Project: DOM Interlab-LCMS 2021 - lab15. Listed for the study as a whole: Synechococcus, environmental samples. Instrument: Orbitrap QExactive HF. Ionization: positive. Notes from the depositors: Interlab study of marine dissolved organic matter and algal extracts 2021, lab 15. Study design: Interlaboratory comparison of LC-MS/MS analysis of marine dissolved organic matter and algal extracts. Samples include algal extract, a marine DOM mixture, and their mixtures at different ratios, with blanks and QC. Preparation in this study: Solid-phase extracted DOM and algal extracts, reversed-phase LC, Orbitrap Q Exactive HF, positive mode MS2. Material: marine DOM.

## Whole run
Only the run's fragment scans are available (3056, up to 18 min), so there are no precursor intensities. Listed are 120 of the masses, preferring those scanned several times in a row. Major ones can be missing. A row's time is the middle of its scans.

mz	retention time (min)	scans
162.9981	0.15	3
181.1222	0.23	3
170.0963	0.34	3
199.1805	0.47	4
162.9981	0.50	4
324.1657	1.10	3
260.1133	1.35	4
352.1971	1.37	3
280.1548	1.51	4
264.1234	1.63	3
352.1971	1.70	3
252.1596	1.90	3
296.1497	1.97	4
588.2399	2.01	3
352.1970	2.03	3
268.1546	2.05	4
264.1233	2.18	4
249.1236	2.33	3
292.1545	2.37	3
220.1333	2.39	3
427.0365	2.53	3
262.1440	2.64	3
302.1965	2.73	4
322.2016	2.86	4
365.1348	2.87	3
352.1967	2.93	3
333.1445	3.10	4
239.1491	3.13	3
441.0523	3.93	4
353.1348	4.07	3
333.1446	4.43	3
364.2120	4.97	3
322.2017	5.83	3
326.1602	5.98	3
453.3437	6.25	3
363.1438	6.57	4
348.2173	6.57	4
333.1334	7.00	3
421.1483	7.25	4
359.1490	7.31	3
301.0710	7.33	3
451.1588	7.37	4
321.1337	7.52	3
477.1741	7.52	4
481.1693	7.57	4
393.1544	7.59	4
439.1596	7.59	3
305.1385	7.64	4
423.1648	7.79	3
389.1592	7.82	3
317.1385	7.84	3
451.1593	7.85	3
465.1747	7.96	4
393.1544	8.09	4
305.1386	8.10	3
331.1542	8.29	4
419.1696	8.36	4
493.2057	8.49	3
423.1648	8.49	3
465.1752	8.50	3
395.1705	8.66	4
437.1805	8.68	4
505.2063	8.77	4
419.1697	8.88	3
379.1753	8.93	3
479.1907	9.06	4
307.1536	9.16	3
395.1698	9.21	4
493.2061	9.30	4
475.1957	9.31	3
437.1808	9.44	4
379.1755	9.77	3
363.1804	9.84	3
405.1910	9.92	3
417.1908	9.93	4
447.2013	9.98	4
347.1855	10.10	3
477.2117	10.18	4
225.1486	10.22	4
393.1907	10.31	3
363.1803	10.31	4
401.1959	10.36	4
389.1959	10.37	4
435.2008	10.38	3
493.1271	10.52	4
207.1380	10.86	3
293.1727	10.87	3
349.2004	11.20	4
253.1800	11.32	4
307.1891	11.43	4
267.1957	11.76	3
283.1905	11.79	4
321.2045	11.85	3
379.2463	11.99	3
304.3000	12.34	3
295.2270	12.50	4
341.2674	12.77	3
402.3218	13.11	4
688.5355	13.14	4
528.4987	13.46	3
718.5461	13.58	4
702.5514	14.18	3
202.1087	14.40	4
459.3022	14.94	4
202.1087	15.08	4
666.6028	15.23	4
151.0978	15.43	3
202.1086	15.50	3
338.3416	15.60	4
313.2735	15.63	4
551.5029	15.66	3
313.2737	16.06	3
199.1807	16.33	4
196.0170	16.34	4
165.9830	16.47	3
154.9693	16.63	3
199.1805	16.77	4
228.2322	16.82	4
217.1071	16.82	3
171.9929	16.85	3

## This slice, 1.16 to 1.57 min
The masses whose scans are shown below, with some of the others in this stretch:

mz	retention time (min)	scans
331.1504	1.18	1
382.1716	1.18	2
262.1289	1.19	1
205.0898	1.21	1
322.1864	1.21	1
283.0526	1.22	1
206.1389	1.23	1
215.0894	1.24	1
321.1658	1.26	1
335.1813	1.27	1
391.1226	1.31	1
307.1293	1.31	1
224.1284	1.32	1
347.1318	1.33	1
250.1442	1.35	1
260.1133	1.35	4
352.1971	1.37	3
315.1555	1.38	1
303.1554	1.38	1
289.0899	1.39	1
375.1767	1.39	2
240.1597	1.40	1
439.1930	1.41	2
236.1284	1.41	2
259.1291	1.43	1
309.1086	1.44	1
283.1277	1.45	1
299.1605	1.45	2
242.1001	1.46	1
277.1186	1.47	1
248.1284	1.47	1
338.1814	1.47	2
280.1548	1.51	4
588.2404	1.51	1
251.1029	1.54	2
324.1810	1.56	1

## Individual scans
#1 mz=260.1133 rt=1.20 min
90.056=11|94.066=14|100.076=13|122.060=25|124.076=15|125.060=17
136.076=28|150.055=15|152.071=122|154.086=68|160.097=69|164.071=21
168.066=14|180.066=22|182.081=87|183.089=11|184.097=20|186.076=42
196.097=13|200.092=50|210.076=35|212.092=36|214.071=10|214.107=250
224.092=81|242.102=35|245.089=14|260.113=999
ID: C11H18NO6+; most likely C11H17NO6 as [M+H]+. No structure assigned.
Annotated peaks:
260.113 = C11H18NO6+ precursor
242.102 = C11H16NO5+
224.092 = C11H14NO4+
214.107 = C10H16NO4+
212.092 = C10H14NO4+
210.076 = C10H12NO4+
200.092 = C9H14NO4+
196.097 = C10H14NO3+
186.076 = C8H12NO4+
184.097 = C9H14NO3+
182.081 = C9H12NO3+
180.066 = C9H10NO3+
168.066 = C8H10NO3+
164.071 = C9H10NO2+
160.097 = C7H14NO3+
154.086 = C8H12NO2+
152.071 = C8H10NO2+
150.055 = C8H8NO2+
136.076 = C8H10NO+
125.060 = C7H9O2+
124.076 = C7H10NO+
122.060 = C7H8NO+
100.076 = C5H10NO+
94.066 = C6H8N+
90.056 = C3H8NO2+

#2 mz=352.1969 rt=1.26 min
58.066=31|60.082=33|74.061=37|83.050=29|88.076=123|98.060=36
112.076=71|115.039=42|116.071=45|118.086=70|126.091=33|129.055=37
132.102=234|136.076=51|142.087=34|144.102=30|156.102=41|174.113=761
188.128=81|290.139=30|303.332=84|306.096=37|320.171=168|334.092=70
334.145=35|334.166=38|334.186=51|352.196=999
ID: Best ion formula, uncertain: C15H30NO8+.
Annotated peaks:
352.196 = C15H30NO8+ precursor
334.186 = C15H28NO7+
320.171 = C14H26NO7+
188.128 = C9H18NO3+
174.113 = C8H16NO3+
156.102 = C8H14NO2+
142.087 = C7H12NO2+
136.076 = C8H10NO+
132.102 = C6H14NO2+
129.055 = C6H9O3+
126.091 = C7H12NO+
118.086 = C5H12NO2+
116.071 = C5H10NO2+
115.039 = C5H7O3+
112.076 = C6H10NO+
98.060 = C5H8NO+
88.076 = C4H10NO+
74.061 = C3H8NO+
60.082 = C3H10N+
58.066 = C3H8N+

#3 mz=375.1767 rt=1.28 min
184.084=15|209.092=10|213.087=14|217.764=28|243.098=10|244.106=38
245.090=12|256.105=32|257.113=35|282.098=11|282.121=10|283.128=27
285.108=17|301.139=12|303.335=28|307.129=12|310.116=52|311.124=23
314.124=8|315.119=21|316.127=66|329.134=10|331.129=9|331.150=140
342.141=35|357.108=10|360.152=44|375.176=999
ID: C16H27N2O8+; most likely C16H26N2O8 as [M+H]+. No structure assigned.
Annotated peaks:
375.176 = C16H27N2O8+ precursor
316.127 = C13H20N2O7+•
315.119 = C13H19N2O7+
314.124 = C14H20NO7+
310.116 = C14H18N2O6+•
307.129 = C15H19N2O5+
301.139 = C13H21N2O6+
285.108 = C12H17N2O6+
282.098 = C13H16NO6+
257.113 = C11H17N2O5+
256.105 = C11H16N2O5+•
244.106 = C10H16N2O5+•
243.098 = C10H15N2O5+
213.087 = C9H13N2O4+
209.092 = C10H13N2O3+
184.084 = C8H12N2O3+•

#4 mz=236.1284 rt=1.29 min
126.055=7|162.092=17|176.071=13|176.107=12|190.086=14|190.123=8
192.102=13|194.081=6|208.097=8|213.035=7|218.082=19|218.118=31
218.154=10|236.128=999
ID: The ion is C13H18NO3+.
Annotated peaks:
236.128 = C13H18NO3+ precursor
218.118 = C13H16NO2+
208.097 = C11H14NO3+
194.081 = C10H12NO3+
192.102 = C11H14NO2+
190.123 = C12H16NO+
190.086 = C11H12NO2+
176.107 = C11H14NO+
176.071 = C10H10NO2+
162.092 = C10H12NO+
126.055 = C6H8NO2+

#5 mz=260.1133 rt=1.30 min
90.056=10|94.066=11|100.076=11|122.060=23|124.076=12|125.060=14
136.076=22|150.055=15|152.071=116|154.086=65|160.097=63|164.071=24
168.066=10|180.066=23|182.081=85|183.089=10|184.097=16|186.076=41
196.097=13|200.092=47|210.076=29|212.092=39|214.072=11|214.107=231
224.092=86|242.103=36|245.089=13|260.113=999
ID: C11H18NO6+; most likely C11H17NO6 as [M+H]+. No structure assigned.
Annotated peaks:
260.113 = C11H18NO6+ precursor
242.103 = C11H16NO5+
224.092 = C11H14NO4+
214.107 = C10H16NO4+
214.072 = C9H12NO5+
212.092 = C10H14NO4+
210.076 = C10H12NO4+
200.092 = C9H14NO4+
196.097 = C10H14NO3+
186.076 = C8H12NO4+
184.097 = C9H14NO3+
182.081 = C9H12NO3+
180.066 = C9H10NO3+
168.066 = C8H10NO3+
164.071 = C9H10NO2+
160.097 = C7H14NO3+
154.086 = C8H12NO2+
152.071 = C8H10NO2+
150.055 = C8H8NO2+
136.076 = C8H10NO+
125.060 = C7H9O2+
124.076 = C7H10NO+
122.060 = C7H8NO+
100.076 = C5H10NO+
94.066 = C6H8N+
90.056 = C3H8NO2+

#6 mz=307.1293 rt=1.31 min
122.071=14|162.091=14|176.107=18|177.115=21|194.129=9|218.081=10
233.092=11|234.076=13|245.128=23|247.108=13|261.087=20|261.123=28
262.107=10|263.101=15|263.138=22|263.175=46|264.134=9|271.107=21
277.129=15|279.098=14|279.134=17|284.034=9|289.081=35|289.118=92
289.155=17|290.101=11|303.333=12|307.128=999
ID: Best ion formula, uncertain: C15H19N2O5+. The call may need more than this one scan.

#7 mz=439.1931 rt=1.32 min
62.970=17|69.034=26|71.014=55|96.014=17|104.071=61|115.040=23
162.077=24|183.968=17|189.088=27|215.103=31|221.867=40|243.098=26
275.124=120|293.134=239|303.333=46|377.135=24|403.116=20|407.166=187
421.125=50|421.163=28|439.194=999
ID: By mass alone: 162.077 C6H12NO4+, 115.040 C5H7O3+, 104.071 C4H10NO2+, 71.014 C3H3O2+, 69.034 C4H5O+. Tentative formulas, best first: C17H31N2O11+, score 0.18. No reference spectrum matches.

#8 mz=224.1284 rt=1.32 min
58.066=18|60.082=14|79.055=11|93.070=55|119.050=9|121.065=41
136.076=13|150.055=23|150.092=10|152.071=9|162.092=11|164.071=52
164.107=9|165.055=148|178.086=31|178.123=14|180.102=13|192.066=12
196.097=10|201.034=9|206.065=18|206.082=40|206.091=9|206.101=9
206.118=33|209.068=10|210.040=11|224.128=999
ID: The ion is C12H18NO3+.
Annotated peaks:
224.128 = C12H18NO3+ precursor
206.118 = C12H16NO2+
196.097 = C10H14NO3+
180.102 = C10H14NO2+
178.123 = C11H16NO+
178.086 = C10H12NO2+
165.055 = C9H9O3+
164.107 = C10H14NO+
164.071 = C9H10NO2+
162.092 = C10H12NO+
152.071 = C8H10NO2+
150.092 = C9H12NO+
150.055 = C8H8NO2+
136.076 = C8H10NO+
121.065 = C8H9O+
119.050 = C8H7O+
93.070 = C7H9+
79.055 = C6H7+
60.082 = C3H10N+
58.066 = C3H8N+

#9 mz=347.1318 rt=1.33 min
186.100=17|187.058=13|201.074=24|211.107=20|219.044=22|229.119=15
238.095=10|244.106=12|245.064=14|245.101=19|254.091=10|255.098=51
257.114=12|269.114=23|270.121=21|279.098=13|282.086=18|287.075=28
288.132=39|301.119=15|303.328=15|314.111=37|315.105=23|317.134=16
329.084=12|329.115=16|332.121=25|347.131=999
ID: Precursor loses C6H10O4 to 201.074. No confident formula. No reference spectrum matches.

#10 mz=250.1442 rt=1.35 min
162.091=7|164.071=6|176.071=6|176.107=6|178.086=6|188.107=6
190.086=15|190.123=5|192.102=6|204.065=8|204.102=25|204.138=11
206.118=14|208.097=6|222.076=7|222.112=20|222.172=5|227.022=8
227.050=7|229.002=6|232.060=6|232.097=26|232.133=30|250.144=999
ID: The ion is C14H20NO3+.
Annotated peaks:
250.144 = C14H20NO3+ precursor
232.133 = C14H18NO2+
222.112 = C12H16NO3+
208.097 = C11H14NO3+
206.118 = C12H16NO2+
204.138 = C13H18NO+
204.102 = C12H14NO2+
192.102 = C11H14NO2+
190.123 = C12H16NO+
190.086 = C11H12NO2+
188.107 = C12H14NO+
178.086 = C10H12NO2+
176.107 = C11H14NO+
176.071 = C10H10NO2+
164.071 = C9H10NO2+
162.091 = C10H12NO+

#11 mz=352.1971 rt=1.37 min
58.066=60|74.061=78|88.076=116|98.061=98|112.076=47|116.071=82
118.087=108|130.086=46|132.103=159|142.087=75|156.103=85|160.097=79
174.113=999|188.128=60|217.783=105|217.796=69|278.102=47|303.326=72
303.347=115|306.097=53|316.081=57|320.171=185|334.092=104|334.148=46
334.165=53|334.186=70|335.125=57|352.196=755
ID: Best ion formula, uncertain: C15H30NO8+.
Annotated peaks:
352.196 = C15H30NO8+ precursor
334.186 = C15H28NO7+
320.171 = C14H26NO7+
188.128 = C9H18NO3+
174.113 = C8H16NO3+
160.097 = C7H14NO3+
156.103 = C8H14NO2+
142.087 = C7H12NO2+
132.103 = C6H14NO2+
130.086 = C6H12NO2+
118.087 = C5H12NO2+
116.071 = C5H10NO2+
112.076 = C6H10NO+
98.061 = C5H8NO+
88.076 = C4H10NO+
74.061 = C3H8NO+
58.066 = C3H8N+

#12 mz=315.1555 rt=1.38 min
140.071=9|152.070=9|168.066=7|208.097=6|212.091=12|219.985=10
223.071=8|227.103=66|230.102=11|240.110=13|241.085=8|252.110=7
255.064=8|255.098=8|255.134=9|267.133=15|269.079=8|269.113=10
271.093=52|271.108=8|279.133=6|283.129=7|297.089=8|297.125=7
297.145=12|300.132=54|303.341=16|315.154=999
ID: Precursor loses H2O to 297.145, C2H6O to 269.113, C2H4O2 to 255.134. Tentative formulas, best first: C14H23N2O6+, score 0.76. If right, neutral C14H22N2O6, [M+H]+. Under C14H23N2O6+: peaks explained: 297.145 C14H21N2O5+, 283.129 C13H19N2O5+, 271.093 C11H15N2O6+, 269.113 C12H17N2O5+, 255.134 C12H19N2O4+, 255.098 C11H15N2O5+, 227.103 C10H15N2O4+, 208.097 C11H14NO3+, 168.066 C8H10NO3+, 152.070 C8H10NO2+, 140.071 C7H10NO2+. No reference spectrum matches.

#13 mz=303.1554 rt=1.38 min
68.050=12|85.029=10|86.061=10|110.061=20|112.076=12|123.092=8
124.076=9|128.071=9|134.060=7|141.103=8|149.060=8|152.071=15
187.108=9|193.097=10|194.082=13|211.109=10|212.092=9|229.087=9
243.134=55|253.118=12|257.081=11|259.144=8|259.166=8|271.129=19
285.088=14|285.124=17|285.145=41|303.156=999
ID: Best ion formula, uncertain: C13H23N2O6+.
Annotated peaks:
303.156 = C13H23N2O6+ precursor
285.145 = C13H21N2O5+
271.129 = C12H19N2O5+
259.166 = C12H23N2O4+
253.118 = C12H17N2O4+
243.134 = C11H19N2O4+
212.092 = C10H14NO4+
211.109 = C10H15N2O3+
194.082 = C10H12NO3+
193.097 = C10H13N2O2+
187.108 = C8H15N2O3+
152.071 = C8H10NO2+
149.060 = C9H9O2+
141.103 = C7H13N2O+
134.060 = C8H8NO+
128.071 = C6H10NO2+
124.076 = C7H10NO+
123.092 = C7H11N2+
112.076 = C6H10NO+
110.061 = C6H8NO+
86.061 = C4H8NO+
85.029 = C4H5O2+
68.050 = C4H6N+

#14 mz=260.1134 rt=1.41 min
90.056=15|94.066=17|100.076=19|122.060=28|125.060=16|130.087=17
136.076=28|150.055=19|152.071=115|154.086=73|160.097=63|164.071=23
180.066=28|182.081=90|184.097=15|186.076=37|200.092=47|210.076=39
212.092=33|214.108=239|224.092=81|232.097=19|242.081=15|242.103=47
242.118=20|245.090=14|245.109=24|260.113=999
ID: C11H18NO6+; most likely C11H17NO6 as [M+H]+. No structure assigned. Likely class: Carboxylic acids and derivatives.
Annotated peaks:
260.113 = C11H18NO6+ precursor
242.103 = C11H16NO5+
224.092 = C11H14NO4+
214.108 = C10H16NO4+
212.092 = C10H14NO4+
210.076 = C10H12NO4+
200.092 = C9H14NO4+
186.076 = C8H12NO4+
184.097 = C9H14NO3+
182.081 = C9H12NO3+
180.066 = C9H10NO3+
164.071 = C9H10NO2+
160.097 = C7H14NO3+
154.086 = C8H12NO2+
152.071 = C8H10NO2+
150.055 = C8H8NO2+
136.076 = C8H10NO+
130.087 = C6H12NO2+
125.060 = C7H9O2+
122.060 = C7H8NO+
100.076 = C5H10NO+
94.066 = C6H8N+
90.056 = C3H8NO2+

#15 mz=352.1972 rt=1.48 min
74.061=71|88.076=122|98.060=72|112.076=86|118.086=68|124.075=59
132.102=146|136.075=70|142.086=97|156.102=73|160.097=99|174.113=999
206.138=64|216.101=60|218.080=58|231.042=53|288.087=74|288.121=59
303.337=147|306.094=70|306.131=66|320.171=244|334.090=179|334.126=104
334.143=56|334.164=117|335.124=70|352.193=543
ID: C15H30NO8+; most likely C15H29NO8 as [M+H]+. No structure assigned.
Annotated peaks:
320.171 = C14H26NO7+
174.113 = C8H16NO3+
160.097 = C7H14NO3+
156.102 = C8H14NO2+
142.086 = C7H12NO2+
136.075 = C8H10NO+
132.102 = C6H14NO2+
124.075 = C7H10NO+
118.086 = C5H12NO2+
112.076 = C6H10NO+
98.060 = C5H8NO+
88.076 = C4H10NO+
74.061 = C3H8NO+

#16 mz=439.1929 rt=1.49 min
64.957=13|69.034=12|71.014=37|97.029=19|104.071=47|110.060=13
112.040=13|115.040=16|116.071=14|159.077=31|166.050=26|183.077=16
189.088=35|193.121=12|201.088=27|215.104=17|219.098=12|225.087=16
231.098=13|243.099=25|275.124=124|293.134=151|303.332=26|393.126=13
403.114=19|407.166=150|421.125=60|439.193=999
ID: By mass alone: 159.077 C6H11N2O3+, 116.071 C5H10NO2+, 115.040 C5H7O3+, 112.040 C5H6NO2+, 110.060 C6H8NO+, 104.071 C4H10NO2+, 97.029 C5H5O2+, 71.014 C3H3O2+, 69.034 C4H5O+. Tentative formulas, best first: C17H31N2O11+, score 0.40. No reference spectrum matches.

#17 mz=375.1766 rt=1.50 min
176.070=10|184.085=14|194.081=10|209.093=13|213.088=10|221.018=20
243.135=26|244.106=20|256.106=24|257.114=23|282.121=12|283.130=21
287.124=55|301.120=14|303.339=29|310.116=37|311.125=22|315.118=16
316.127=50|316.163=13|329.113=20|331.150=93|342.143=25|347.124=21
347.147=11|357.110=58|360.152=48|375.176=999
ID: C16H27N2O8+; most likely C16H26N2O8 as [M+H]+. No structure assigned.
Annotated peaks:
375.176 = C16H27N2O8+ precursor
347.147 = C14H23N2O8+
342.143 = C15H22N2O7+•
329.113 = C14H19NO8+•
316.163 = C14H24N2O6+•
316.127 = C13H20N2O7+•
311.125 = C14H19N2O6+
310.116 = C14H18N2O6+•
287.124 = C12H19N2O6+
283.130 = C13H19N2O5+
282.121 = C13H18N2O5+•
257.114 = C11H17N2O5+
256.106 = C11H16N2O5+•
244.106 = C10H16N2O5+•
243.135 = C11H19N2O4+
221.018 = C6H7NO8+•
213.088 = C9H13N2O4+
209.093 = C10H13N2O3+
194.081 = C10H12NO3+
184.085 = C8H12N2O3+•
176.070 = C10H10NO2+

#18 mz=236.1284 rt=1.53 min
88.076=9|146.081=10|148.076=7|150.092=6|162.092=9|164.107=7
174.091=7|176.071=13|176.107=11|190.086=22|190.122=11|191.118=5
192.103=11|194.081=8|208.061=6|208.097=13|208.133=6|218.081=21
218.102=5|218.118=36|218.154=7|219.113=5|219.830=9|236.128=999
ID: The ion is C13H18NO3+.
Annotated peaks:
236.128 = C13H18NO3+ precursor
218.118 = C13H16NO2+
208.097 = C11H14NO3+
194.081 = C10H12NO3+
192.103 = C11H14NO2+
190.122 = C12H16NO+
190.086 = C11H12NO2+
176.107 = C11H14NO+
176.071 = C10H10NO2+
174.091 = C11H12NO+
164.107 = C10H14NO+
162.092 = C10H12NO+
150.092 = C9H12NO+
148.076 = C9H10NO+
146.081 = C6H12NO3+
88.076 = C4H10NO+

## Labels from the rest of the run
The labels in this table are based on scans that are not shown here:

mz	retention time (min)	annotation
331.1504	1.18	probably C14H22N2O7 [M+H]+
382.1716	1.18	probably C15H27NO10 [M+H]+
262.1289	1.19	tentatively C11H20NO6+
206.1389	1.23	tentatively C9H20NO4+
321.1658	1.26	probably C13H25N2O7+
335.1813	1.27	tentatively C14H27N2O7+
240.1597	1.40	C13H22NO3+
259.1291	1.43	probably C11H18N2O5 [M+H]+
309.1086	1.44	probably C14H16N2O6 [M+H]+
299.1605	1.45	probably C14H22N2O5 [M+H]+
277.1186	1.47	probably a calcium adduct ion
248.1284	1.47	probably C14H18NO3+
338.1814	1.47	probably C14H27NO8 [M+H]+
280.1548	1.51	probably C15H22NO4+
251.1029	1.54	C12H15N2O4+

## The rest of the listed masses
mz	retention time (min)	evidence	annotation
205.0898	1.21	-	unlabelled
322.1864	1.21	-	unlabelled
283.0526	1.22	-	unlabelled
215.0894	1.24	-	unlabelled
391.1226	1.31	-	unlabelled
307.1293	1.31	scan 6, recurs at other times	tentatively C15H19N2O5+ (perhaps background, or a peak's tail)
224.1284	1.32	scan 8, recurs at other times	C12H18NO3+ (perhaps background, or a peak's tail)
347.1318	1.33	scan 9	unlabelled
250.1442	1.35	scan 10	C14H20NO3+
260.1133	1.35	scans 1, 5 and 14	probably C11H17NO6 [M+H]+
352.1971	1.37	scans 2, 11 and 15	probably C15H29NO8 [M+H]+
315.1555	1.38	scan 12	unlabelled
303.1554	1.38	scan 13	tentatively C13H23N2O6+
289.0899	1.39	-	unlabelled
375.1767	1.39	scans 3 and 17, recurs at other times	probably C16H26N2O8 [M+H]+ (perhaps background, or a peak's tail)
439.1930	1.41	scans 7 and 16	unlabelled
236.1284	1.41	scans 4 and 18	C13H18NO3+
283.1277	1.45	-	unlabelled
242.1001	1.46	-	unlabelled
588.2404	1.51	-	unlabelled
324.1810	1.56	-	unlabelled